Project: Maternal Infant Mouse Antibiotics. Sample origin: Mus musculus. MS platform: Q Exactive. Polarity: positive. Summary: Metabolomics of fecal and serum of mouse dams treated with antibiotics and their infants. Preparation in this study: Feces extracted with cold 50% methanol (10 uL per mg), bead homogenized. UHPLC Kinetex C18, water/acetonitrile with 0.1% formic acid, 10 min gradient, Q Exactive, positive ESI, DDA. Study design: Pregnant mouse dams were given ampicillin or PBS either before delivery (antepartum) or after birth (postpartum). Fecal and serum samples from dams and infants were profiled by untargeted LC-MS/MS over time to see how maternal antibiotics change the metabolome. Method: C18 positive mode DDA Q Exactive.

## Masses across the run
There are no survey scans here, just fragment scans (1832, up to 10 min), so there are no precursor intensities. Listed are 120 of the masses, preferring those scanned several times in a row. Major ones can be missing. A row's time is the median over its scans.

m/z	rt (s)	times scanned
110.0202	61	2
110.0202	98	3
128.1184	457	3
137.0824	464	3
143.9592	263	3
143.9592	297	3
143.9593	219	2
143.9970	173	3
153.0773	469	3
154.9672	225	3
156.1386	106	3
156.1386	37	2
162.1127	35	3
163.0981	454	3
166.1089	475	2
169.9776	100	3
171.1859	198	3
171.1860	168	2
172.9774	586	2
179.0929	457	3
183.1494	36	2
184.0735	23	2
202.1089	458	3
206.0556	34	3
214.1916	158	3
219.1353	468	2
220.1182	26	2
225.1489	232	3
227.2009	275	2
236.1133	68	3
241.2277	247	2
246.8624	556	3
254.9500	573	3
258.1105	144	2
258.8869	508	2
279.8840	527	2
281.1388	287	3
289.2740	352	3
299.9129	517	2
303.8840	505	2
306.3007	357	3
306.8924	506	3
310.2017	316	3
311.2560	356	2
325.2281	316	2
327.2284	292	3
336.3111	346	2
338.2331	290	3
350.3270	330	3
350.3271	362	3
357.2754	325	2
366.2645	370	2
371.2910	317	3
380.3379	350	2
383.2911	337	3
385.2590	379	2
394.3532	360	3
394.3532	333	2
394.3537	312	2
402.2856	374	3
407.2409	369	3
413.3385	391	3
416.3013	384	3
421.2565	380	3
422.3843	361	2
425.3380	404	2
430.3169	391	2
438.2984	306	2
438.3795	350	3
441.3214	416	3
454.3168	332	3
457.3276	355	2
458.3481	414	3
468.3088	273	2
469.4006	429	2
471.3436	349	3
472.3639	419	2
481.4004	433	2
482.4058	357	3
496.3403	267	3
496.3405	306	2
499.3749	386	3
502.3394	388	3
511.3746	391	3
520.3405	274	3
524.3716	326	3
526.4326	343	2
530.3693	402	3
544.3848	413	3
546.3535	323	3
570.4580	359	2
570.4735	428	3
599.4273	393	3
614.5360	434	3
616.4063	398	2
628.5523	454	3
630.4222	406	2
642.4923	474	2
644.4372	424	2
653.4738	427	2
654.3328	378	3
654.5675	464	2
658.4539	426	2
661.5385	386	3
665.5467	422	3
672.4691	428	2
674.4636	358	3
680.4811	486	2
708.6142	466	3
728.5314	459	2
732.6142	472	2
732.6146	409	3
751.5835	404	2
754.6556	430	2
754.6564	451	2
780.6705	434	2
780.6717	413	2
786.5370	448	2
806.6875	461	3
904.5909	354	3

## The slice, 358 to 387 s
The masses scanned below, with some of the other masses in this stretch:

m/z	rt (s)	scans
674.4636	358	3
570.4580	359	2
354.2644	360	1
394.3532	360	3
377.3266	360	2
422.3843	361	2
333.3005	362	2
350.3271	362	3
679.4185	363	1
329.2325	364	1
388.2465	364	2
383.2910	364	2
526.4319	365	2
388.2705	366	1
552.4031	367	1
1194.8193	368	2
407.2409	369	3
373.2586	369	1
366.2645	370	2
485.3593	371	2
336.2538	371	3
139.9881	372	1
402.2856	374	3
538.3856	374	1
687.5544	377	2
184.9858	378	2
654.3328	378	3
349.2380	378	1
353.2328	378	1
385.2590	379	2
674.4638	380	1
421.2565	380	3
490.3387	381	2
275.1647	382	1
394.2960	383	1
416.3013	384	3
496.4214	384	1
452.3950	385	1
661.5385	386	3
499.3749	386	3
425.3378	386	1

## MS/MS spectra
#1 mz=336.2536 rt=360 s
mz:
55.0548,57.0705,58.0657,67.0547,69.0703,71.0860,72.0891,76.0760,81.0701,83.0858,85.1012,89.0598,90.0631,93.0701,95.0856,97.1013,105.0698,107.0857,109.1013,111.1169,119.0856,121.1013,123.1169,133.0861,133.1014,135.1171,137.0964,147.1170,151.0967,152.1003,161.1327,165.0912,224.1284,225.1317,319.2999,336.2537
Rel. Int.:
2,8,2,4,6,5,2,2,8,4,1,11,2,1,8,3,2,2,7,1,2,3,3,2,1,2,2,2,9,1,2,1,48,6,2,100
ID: Composition C20H34NO3+; not identified further. Confidence 0.99.
Peak assignments: 336.2537 precursor; 224.1284 C12H18NO3+; 147.1170 C11H15+; 123.1169 C9H15+; 121.1013 C9H13+; 109.1013 C8H13+; 107.0857 C8H11+; 97.1013 C7H13+; 95.0856 C7H11+; 83.0858 C6H11+; 81.0701 C6H9+; 71.0860 C5H11+; 69.0703 C5H9+; 67.0547 C5H7+; 57.0705 C4H9+

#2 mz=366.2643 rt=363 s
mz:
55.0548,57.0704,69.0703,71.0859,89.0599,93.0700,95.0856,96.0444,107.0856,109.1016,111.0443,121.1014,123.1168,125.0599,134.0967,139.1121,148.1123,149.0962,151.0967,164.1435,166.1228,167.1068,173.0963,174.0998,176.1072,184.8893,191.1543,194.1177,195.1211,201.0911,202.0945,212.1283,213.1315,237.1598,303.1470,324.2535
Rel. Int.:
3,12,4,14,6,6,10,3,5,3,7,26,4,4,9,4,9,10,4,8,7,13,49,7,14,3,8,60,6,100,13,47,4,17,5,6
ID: Likely formula C21H35NO4 ([M+H]+, ion C21H36NO4+). Confidence 0.82.
Peak assignments: 324.2535 C19H34NO3+; 212.1283 C11H18NO3+; 201.0911 C13H13O2+; 194.1177 C11H16NO2+; 176.1072 C11H14NO+; 173.0963 C12H13O+; 167.1068 C10H15O2+; 166.1228 C10H16NO+; 164.1435 C11H18N+; 151.0967 C6H15O4+; 149.0962 C10H13O+; 148.1123 C10H14N+; 139.1121 C9H15O+; 134.0967 C9H12N+; 125.0599 C7H9O2+; 121.1014 C9H13+; 111.0443 C6H7O2+; 107.0856 C8H11+; 95.0856 C7H11+; 93.0700 C7H9+; 71.0859 C5H11+; 57.0704 C4H9+

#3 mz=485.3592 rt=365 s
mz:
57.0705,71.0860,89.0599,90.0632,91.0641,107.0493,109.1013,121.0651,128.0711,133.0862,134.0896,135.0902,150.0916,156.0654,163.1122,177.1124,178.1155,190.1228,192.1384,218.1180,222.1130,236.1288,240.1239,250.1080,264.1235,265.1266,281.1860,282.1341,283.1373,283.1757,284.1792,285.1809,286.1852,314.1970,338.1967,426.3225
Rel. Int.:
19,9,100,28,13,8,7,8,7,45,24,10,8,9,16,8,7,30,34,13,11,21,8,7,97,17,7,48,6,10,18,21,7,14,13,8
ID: Formula candidates: C26H49N2O6+ 0.19. By mass alone: 163.1122 C11H15O+, 156.0654 C7H10NO3+, 150.0916 C9H12NO+, 133.0862 C6H13O3+, 128.0711 C6H10NO2+, 121.0651 C8H9O+, 109.1013 C8H13+, 107.0493 C7H7O+, 89.0599 C4H9O2+, 71.0860 C5H11+.

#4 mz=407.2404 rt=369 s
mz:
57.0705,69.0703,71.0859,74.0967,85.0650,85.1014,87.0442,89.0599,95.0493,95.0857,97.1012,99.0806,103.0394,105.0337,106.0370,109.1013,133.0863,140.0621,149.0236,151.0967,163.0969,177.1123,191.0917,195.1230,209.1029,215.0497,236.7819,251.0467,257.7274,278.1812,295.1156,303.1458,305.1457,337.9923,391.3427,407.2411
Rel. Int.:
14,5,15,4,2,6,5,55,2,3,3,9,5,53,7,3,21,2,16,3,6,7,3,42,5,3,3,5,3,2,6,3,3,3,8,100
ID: By mass alone: 163.0969 C7H15O4+, 151.0967 C6H15O4+, 133.0863 C6H13O3+, 109.1013 C8H13+, 103.0394 C4H7O3+, 99.0806 C6H11O+, 95.0857 C7H11+, 89.0599 C4H9O2+, 87.0442 C4H7O2+, 85.1014 C6H13+, 74.0967 C4H12N+, 71.0859 C5H11+, 69.0703 C5H9+.

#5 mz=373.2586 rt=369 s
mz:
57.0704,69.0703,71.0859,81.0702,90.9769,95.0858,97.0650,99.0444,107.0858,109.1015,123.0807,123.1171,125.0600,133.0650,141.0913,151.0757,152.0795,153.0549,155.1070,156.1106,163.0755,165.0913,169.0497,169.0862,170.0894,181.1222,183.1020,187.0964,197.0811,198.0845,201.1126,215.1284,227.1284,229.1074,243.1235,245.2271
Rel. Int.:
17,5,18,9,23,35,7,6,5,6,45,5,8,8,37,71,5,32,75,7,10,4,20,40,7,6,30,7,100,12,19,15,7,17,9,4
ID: Likely formula C20H36O6 ([M+H]+, ion C20H37O6+). Confidence 0.97.
Peak assignments: 245.2271 C18H29+; 243.1235 C12H19O5+; 229.1074 C11H17O5+; 227.1284 C12H19O4+; 215.1284 C11H19O4+; 201.1126 C10H17O4+; 197.0811 C10H13O4+; 187.0964 C9H15O4+; 183.1020 C10H15O3+; 181.1222 C11H17O2+; 169.0862 C9H13O3+; 169.0497 C8H9O4+; 165.0913 C10H13O2+; 163.0755 C10H11O2+; 155.1070 C9H15O2+; 153.0549 C8H9O3+; 151.0757 C9H11O2+; 141.0913 C8H13O2+; 133.0650 C9H9O+; 125.0600 C7H9O2+; 123.1171 C9H15+; 123.0807 C8H11O+; 109.1015 C8H13+; 107.0858 C8H11+; 99.0444 C5H7O2+; 97.0650 C6H9O+; 95.0858 C7H11+; 81.0702 C6H9+; 71.0859 C5H11+; 69.0703 C5H9+; 57.0704 C4H9+

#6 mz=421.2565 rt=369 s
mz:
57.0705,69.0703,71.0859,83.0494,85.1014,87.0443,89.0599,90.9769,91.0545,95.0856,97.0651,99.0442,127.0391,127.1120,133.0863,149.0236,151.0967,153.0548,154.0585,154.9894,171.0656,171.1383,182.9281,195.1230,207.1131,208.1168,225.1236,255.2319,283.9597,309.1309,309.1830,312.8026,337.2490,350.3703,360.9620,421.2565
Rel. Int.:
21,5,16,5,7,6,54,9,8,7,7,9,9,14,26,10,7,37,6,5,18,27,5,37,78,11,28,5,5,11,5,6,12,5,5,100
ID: Composition C22H38NaO6+; not identified further. Confidence 0.91. Likely class: Carboxylic acids and derivatives. This ion alone may not settle the call.
Peak assignments: 421.2565 precursor; 309.1309 C14H22NaO6+; 255.2319 C16H31O2+; 195.1230 C8H19O5+; 171.1383 C10H19O2+; 171.0656 C8H11O4+; 153.0548 C8H9O3+; 151.0967 C6H15O4+; 149.0236 C8H5O3+; 127.1120 C8H15O+; 127.0391 C6H7O3+; 99.0442 C5H7O2+; 97.0651 C6H9O+; 95.0856 C7H11+; 91.0545 C7H7+; 87.0443 C4H7O2+; 85.1014 C6H13+; 83.0494 C5H7O+; 71.0859 C5H11+; 69.0703 C5H9+; 57.0705 C4H9+

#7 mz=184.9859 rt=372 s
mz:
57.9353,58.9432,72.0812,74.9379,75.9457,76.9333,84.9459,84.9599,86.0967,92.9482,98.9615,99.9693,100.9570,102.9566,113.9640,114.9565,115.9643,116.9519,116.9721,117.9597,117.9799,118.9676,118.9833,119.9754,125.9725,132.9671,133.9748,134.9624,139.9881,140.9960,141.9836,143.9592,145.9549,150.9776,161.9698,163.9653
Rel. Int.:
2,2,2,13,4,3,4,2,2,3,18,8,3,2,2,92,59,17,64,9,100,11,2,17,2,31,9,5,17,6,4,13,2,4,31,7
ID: Likely inorganic or metal-containing ion. Confidence 0.80.

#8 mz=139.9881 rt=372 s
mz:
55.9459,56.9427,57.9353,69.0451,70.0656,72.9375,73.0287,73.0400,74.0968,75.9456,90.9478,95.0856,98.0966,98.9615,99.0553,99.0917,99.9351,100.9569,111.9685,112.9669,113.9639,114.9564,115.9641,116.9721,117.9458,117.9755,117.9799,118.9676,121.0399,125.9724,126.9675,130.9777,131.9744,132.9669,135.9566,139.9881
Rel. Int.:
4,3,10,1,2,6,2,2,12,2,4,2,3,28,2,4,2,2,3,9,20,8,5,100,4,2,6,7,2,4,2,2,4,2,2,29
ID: Likely inorganic or metal-containing ion. Confidence 0.80.

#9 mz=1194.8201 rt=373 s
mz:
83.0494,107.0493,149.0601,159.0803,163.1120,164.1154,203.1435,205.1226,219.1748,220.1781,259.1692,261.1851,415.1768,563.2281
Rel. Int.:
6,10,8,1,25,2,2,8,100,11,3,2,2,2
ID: [M+NH4]+ of C73H108O12; best candidate, uncertain: Antioxidant 1010, CC(C)(C)c1cc(CCC(=O)OCC(COC(=O)CCc2cc(C(C)(C)C)c(O)c(C(C)(C)C)c2)(COC(=O)CCc2cc(C(C)(C)C)c(O)c(C(C)(C)C)c2)COC(=O)CCc2cc(C(C)(C)C)c(O)c(C(C)(C)C)c2)cc(C(C)(C)C)c1O. Confidence 0.56.
Peak assignments: 219.1748 C15H23O+; 205.1226 C13H17O2+; 163.1120 C11H15O+; 149.0601 C9H9O2+; 107.0493 C7H7O+; 83.0494 C5H7O+
Ranked candidates for C73H108O12 [M+NH4]+: Antioxidant 1010, CC(C)(C)c1cc(CCC(=O)OCC(COC(=O)CCc2cc(C(C)(C)C)c(O)c(C(C)(C)C)c2)(COC(=O)CCc2cc(C(C)(C)C)c(O)c(C(C)(C)C)c2)COC(=O)CCc2cc(C(C)(C)C)c(O)c(C(C)(C)C)c2)cc(C(C)(C)C)c1O, p=0.56; something else, p=0.44

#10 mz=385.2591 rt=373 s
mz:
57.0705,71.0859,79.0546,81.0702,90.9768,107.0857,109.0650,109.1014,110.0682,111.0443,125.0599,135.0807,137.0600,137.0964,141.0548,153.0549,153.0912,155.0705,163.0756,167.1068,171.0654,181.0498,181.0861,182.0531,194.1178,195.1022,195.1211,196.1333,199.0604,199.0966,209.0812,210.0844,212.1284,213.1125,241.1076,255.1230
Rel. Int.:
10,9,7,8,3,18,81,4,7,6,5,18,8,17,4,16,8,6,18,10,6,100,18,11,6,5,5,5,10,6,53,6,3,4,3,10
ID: Likely formula C21H36O6 ([M+H]+, ion C21H37O6+). Confidence 0.78.
Peak assignments: 255.1230 C13H19O5+; 209.0812 C11H13O4+; 199.0966 C10H15O4+; 199.0604 C9H11O5+; 195.1022 C11H15O3+; 181.0861 C10H13O3+; 181.0498 C9H9O4+; 171.0654 C8H11O4+; 167.1068 C10H15O2+; 163.0756 C10H11O2+; 155.0705 C8H11O3+; 153.0912 C9H13O2+; 153.0549 C8H9O3+; 141.0548 C7H9O3+; 137.0964 C9H13O+; 137.0600 C8H9O2+; 135.0807 C9H11O+; 125.0599 C7H9O2+; 111.0443 C6H7O2+; 109.1014 C8H13+; 109.0650 C7H9O+; 107.0857 C8H11+; 81.0702 C6H9+; 79.0546 C6H7+; 71.0859 C5H11+; 57.0705 C4H9+
Ranked candidates for C21H36O6 [M+H]+: tributyl cyclohexane-1,2,3-tricarboxylate, CCCCOC(=O)C1CCCC(C(=O)OCCCC)C1C(=O)OCCCC, p=0.05; tributyl cyclohexane-1,2,4-tricarboxylate, CCCCOC(=O)C1CCC(C(=O)OCCCC)C(C(=O)OCCCC)C1, p=0.04; tributyl cyclohexane-1,3,5-tricarboxylate, CCCCOC(=O)C1CC(C(=O)OCCCC)CC(C(=O)OCCCC)C1, p=0.03; something else, p=0.88

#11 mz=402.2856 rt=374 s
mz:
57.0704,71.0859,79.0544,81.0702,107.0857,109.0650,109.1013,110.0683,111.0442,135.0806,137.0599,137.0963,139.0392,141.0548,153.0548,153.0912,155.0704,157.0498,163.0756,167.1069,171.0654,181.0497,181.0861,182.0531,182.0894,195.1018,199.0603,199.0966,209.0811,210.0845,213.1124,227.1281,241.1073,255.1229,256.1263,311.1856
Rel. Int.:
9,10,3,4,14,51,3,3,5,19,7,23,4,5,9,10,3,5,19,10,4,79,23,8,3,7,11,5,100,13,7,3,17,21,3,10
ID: Elutes with scan 10, and the two masses fit one molecule, C21H36O6, as [M+H]+ there and [M+NH4]+ here. The ion is then C21H40NO6+.
Peak assignments: 213.1124 C11H17O4+; 209.0811 C11H13O4+; 199.0966 C10H15O4+; 199.0603 C9H11O5+; 195.1018 C11H15O3+; 181.0861 C10H13O3+; 181.0497 C9H9O4+; 167.1069 C10H15O2+; 163.0756 C10H11O2+; 157.0498 C7H9O4+; 153.0912 C9H13O2+; 153.0548 C8H9O3+; 141.0548 C7H9O3+; 139.0392 C7H7O3+; 137.0963 C9H13O+; 137.0599 C8H9O2+; 135.0806 C9H11O+; 111.0442 C6H7O2+; 109.0650 C7H9O+; 107.0857 C8H11+; 81.0702 C6H9+; 71.0859 C5H11+; 57.0704 C4H9+

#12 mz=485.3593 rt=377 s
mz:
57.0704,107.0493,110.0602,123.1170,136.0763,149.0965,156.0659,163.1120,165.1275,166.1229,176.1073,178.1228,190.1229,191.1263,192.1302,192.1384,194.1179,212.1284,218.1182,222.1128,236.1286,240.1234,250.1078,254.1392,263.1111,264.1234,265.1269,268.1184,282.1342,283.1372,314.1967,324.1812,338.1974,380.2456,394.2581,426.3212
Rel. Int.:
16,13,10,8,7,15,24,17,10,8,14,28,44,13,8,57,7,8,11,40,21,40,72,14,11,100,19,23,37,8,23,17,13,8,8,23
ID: Formula candidates: C26H49N2O6+ 0.55. Assuming C26H49N2O6+: fragments: 426.3212 C24H44NO5+, 314.1967 C16H28NO5+, 264.1234 C14H18NO4+, 254.1392 C13H20NO4+, 250.1078 C13H16NO4+, 240.1234 C12H18NO4+, 236.1286 C13H18NO3+, 222.1128 C12H16NO3+, 218.1182 C13H16NO2+, 212.1284 C11H18NO3+, 194.1179 C11H16NO2+, 192.1384 C12H18NO+, 190.1229 C12H16NO+, 178.1228 C11H16NO+, 176.1073 C11H14NO+, 166.1229 C10H16NO+, 165.1275 C11H17O+, 163.1120 C11H15O+, 156.0659 C7H10NO3+, 149.0965 C10H13O+, 136.0763 C8H10NO+, 123.1170 C9H15+, 110.0602 C6H8NO+, 107.0493 C7H7O+, 57.0704 C4H9+.

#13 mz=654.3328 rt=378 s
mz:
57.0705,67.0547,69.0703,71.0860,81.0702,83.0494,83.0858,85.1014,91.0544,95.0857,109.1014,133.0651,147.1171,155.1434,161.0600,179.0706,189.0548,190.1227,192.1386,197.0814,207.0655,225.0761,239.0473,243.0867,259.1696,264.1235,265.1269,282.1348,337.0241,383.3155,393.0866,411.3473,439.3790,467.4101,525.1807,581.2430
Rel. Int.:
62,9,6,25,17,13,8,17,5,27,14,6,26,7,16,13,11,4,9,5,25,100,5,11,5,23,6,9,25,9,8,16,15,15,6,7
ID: Tentative composition C33H54NO8P2+. This scan alone may not settle the call. Confidence 0.75.
Peak assignments: 581.2430 C29H43O8P2+; 525.1807 C25H35O8P2+; 439.3790 C27H51O4+; 411.3473 C25H47O4+; 393.0866 C15H23O8P2+; 383.3155 C23H43O4+; 337.0241 C11H15O8P2+; 282.1348 C14H20NO5+; 264.1235 C14H18NO4+; 259.1696 C17H23O2+; 239.0473 C11H12O4P+; 225.0761 C11H13O5+; 207.0655 C11H11O4+; 197.0814 C10H13O4+; 192.1386 C12H18NO+; 190.1227 C12H16NO+; 189.0548 C11H9O3+; 179.0706 C10H11O3+; 161.0600 C10H9O2+; 155.1434 C10H19O+; 147.1171 C11H15+; 133.0651 C9H9O+; 109.1014 C8H13+; 95.0857 C7H11+; 91.0544 C7H7+; 85.1014 C6H13+; 83.0858 C6H11+; 83.0494 C5H7O+; 81.0702 C6H9+; 71.0860 C5H11+; 69.0703 C5H9+; 67.0547 C5H7+; 57.0705 C4H9+

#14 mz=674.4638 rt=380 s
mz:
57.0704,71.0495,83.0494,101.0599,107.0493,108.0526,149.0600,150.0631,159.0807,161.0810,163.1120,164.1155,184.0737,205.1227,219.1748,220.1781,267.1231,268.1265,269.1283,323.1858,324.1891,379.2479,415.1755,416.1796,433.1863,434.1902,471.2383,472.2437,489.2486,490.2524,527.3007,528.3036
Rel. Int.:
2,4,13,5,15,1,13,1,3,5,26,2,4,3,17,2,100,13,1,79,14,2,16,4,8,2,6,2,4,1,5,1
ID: [M+NH4]+ of C39H60O8, probably CC(C)(C)c1cc(CCC(=O)OCC(CO)(CO)COC(=O)CCc2cc(C(C)(C)C)c(O)c(C(C)(C)C)c2)cc(C(C)(C)C)c1O. Confidence 0.76. Likely class: Benzene and substituted derivatives.
Peak assignments: 433.1863 C23H29O8+; 323.1858 C18H27O5+; 267.1231 C14H19O5+; 219.1748 C15H23O+; 163.1120 C11H15O+; 161.0810 C7H13O4+; 149.0600 C9H9O2+; 107.0493 C7H7O+ hydroxybenzyl; 101.0599 C5H9O2+; 83.0494 C5H7O+
Ranked candidates for C39H60O8 [M+NH4]+: CC(C)(C)c1cc(CCC(=O)OCC(CO)(CO)COC(=O)CCc2cc(C(C)(C)C)c(O)c(C(C)(C)C)c2)cc(C(C)(C)C)c1O, p=0.76; something else, p=0.24

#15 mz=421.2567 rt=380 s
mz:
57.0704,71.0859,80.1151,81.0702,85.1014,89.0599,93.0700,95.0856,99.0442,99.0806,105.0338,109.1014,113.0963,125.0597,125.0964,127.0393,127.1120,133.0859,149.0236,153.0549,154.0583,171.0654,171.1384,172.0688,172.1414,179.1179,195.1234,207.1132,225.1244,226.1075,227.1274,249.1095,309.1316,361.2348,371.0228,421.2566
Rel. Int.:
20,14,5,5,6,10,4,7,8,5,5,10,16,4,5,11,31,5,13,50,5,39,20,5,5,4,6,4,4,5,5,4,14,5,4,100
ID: Tentative composition C22H38NaO6+. Confidence 0.90. Likely class: Carboxylic acids and derivatives. This ion alone may not settle the call.
Peak assignments: 421.2566 precursor; 361.2348 C20H34NaO4+; 309.1316 C14H22NaO6+; 249.1095 C12H18NaO4+; 227.1274 C12H19O4+; 195.1234 C8H19O5+; 171.1384 C10H19O2+; 171.0654 C8H11O4+; 153.0549 C8H9O3+; 149.0236 C8H5O3+; 127.1120 C8H15O+; 127.0393 C6H7O3+; 125.0964 C8H13O+; 125.0597 C7H9O2+; 113.0963 C7H13O+; 109.1014 C8H13+; 105.0338 C7H5O+; 99.0806 C6H11O+; 99.0442 C5H7O2+; 95.0856 C7H11+; 93.0700 C7H9+; 85.1014 C6H13+; 81.0702 C6H9+; 71.0859 C5H11+; 57.0704 C4H9+

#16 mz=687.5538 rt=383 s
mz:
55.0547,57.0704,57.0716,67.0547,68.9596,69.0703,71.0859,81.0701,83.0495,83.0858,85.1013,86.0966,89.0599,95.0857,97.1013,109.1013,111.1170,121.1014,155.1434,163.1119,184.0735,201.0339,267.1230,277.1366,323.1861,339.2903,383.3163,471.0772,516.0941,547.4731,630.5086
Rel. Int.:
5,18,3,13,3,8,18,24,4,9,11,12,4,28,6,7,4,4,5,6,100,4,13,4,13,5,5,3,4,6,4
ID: By mass alone: 163.1119 C11H15O+, 109.1013 C8H13+, 97.1013 C7H13+, 95.0857 C7H11+, 86.0966 C5H12N+, 85.1013 C6H13+, 83.0858 C6H11+, 81.0701 C6H9+, 71.0859 C5H11+, 69.0703 C5H9+, 67.0547 C5H7+, 57.0704 C4H9+, 55.0547 C4H7+.

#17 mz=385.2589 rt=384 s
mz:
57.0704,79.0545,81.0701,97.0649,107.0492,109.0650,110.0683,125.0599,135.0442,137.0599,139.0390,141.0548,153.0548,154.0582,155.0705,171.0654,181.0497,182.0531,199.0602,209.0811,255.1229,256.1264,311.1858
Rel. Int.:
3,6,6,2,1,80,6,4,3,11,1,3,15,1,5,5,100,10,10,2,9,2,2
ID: Likely formula C21H36O6 ([M+H]+, ion C21H37O6+). Confidence 0.97.
Peak assignments: 255.1229 C13H19O5+; 199.0602 C9H11O5+; 181.0497 C9H9O4+; 171.0654 C8H11O4+; 155.0705 C8H11O3+; 153.0548 C8H9O3+; 137.0599 C8H9O2+; 125.0599 C7H9O2+; 109.0650 C7H9O+; 81.0701 C6H9+; 79.0545 C6H7+
Ranked candidates for C21H36O6 [M+H]+: tributyl cyclohexane-1,2,3-tricarboxylate, CCCCOC(=O)C1CCCC(C(=O)OCCCC)C1C(=O)OCCCC, p=0.22; tributyl cyclohexane-1,2,4-tricarboxylate, CCCCOC(=O)C1CCC(C(=O)OCCCC)C(C(=O)OCCCC)C1, p=0.15; tris(2-methylpropyl) cyclohexane-1,2,3-tricarboxylate, CC(C)COC(=O)C1CCCC(C(=O)OCC(C)C)C1C(=O)OCC(C)C, p=0.09; tributyl cyclohexane-1,3,5-tricarboxylate, CCCCOC(=O)C1CC(C(=O)OCCCC)CC(C(=O)OCCCC)C1, p=0.06; tris(2-methylpropyl) cyclohexane-1,2,4-tricarboxylate, CC(C)COC(=O)C1CCC(C(=O)OCC(C)C)C(C(=O)OCC(C)C)C1, p=0.06; something else, p=0.42

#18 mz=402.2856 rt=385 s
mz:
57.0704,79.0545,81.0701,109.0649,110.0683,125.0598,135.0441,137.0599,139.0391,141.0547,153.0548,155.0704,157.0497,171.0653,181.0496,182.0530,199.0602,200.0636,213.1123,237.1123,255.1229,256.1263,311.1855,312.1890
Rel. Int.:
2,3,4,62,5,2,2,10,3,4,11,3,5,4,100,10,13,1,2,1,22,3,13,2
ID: Comes out with scan 10, and the two masses fit one molecule, C21H36O6, as [M+H]+ there and [M+NH4]+ here. The ion is then C21H40NO6+.
Peak assignments: 199.0602 C9H11O5+; 181.0496 C9H9O4+; 157.0497 C7H9O4+; 153.0548 C8H9O3+; 141.0547 C7H9O3+; 137.0599 C8H9O2+; 109.0649 C7H9O+; 81.0701 C6H9+
Ranked candidates for C21H36O6 [M+NH4]+: tributyl cyclohexane-1,2,4-tricarboxylate, CCCCOC(=O)C1CCC(C(=O)OCCCC)C(C(=O)OCCCC)C1, p=0.22; tributyl cyclohexane-1,2,3-tricarboxylate, CCCCOC(=O)C1CCCC(C(=O)OCCCC)C1C(=O)OCCCC, p=0.13; tributyl cyclohexane-1,3,5-tricarboxylate, CCCCOC(=O)C1CC(C(=O)OCCCC)CC(C(=O)OCCCC)C1, p=0.11; tris(2-methylpropyl) cyclohexane-1,2,3-tricarboxylate, CC(C)COC(=O)C1CCCC(C(=O)OCC(C)C)C1C(=O)OCC(C)C, p=0.09; tris(2-methylpropyl) cyclohexane-1,3,5-tricarboxylate, CC(C)COC(=O)C1CC(C(=O)OCC(C)C)CC(C(=O)OCC(C)C)C1, p=0.07; something else, p=0.38

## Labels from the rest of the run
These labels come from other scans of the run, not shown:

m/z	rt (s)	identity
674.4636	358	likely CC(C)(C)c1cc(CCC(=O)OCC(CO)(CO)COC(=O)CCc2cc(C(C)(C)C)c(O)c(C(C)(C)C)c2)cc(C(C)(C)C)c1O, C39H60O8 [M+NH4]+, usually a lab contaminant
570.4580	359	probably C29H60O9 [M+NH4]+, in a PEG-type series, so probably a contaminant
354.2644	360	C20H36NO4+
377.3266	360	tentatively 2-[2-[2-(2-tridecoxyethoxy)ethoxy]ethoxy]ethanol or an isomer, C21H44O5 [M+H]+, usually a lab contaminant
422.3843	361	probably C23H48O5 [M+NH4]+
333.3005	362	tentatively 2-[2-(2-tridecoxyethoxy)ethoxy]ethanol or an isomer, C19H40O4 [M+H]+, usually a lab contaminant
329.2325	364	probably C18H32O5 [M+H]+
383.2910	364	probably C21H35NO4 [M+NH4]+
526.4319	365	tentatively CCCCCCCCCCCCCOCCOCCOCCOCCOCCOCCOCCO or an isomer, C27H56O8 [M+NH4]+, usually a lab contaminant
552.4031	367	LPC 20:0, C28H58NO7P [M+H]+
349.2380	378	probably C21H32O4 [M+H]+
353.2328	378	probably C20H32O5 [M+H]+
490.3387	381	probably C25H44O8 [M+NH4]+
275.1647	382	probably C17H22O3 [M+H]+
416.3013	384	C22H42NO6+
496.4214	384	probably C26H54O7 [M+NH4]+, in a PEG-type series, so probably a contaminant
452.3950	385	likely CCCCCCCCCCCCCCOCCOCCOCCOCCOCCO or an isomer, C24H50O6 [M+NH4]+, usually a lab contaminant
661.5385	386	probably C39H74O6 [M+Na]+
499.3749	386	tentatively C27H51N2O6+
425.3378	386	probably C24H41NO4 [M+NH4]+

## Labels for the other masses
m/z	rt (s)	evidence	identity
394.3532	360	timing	probably [M+NH4]+ of the molecule that gives 377.3266 (C21H44O5), usually a lab contaminant
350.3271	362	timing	probably [M+NH4]+ of the molecule that gives 333.3005 (tentatively 2-[2-(2-tridecoxyethoxy)ethoxy]ethanol or an isomer), usually a lab contaminant
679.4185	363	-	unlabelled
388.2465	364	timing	probably [M+Na]+ of the molecule that gives 383.2910 (C21H35NO4)
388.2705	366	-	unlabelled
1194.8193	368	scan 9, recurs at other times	tentatively Antioxidant 1010, C73H108O12 [M+NH4]+, usually a lab contaminant (perhaps background, or a peak's tail)
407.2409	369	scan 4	unlabelled
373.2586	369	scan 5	probably C20H36O6 [M+H]+
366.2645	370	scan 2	probably C21H35NO4 [M+H]+
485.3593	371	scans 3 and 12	unlabelled
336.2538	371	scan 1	C20H34NO3+
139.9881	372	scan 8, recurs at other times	probably an inorganic or metal-containing ion (perhaps background, or a peak's tail)
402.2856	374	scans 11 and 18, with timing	probably [M+NH4]+ of the molecule that gives 385.2590 (C21H36O6)
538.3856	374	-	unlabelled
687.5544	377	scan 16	unlabelled
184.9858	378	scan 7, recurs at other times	probably an inorganic or metal-containing ion (perhaps background, or a peak's tail)
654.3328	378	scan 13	tentatively C33H54NO8P2+
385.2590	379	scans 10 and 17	probably C21H36O6 [M+H]+
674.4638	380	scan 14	likely CC(C)(C)c1cc(CCC(=O)OCC(CO)(CO)COC(=O)CCc2cc(C(C)(C)C)c(O)c(C(C)(C)C)c2)cc(C(C)(C)C)c1O, C39H60O8 [M+NH4]+, usually a lab contaminant
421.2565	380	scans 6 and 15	probably C22H38NaO6+
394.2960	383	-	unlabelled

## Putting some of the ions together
- At 360 s, 2 masses probably come from one molecule, tentatively 2-[2-[2-(2-tridecoxyethoxy)ethoxy]ethoxy]ethanol or an isomer (C21H44O5), usually a lab contaminant: 377.3266 [M+H]+ and 394.3532 [M+NH4]+.
- At 362 s, 2 masses probably come from one molecule, tentatively 2-[2-(2-tridecoxyethoxy)ethoxy]ethanol or an isomer (C19H40O4), usually a lab contaminant: 333.3005 [M+H]+ and 350.3271 [M+NH4]+.
- At 364 s, 2 masses probably come from one molecule, C21H35NO4: 383.2910 [M+NH4]+ and 388.2465 [M+Na]+.
- At 379 s, 2 masses probably come from one molecule, C21H36O6: 385.2590 [M+H]+ and 402.2856 [M+NH4]+.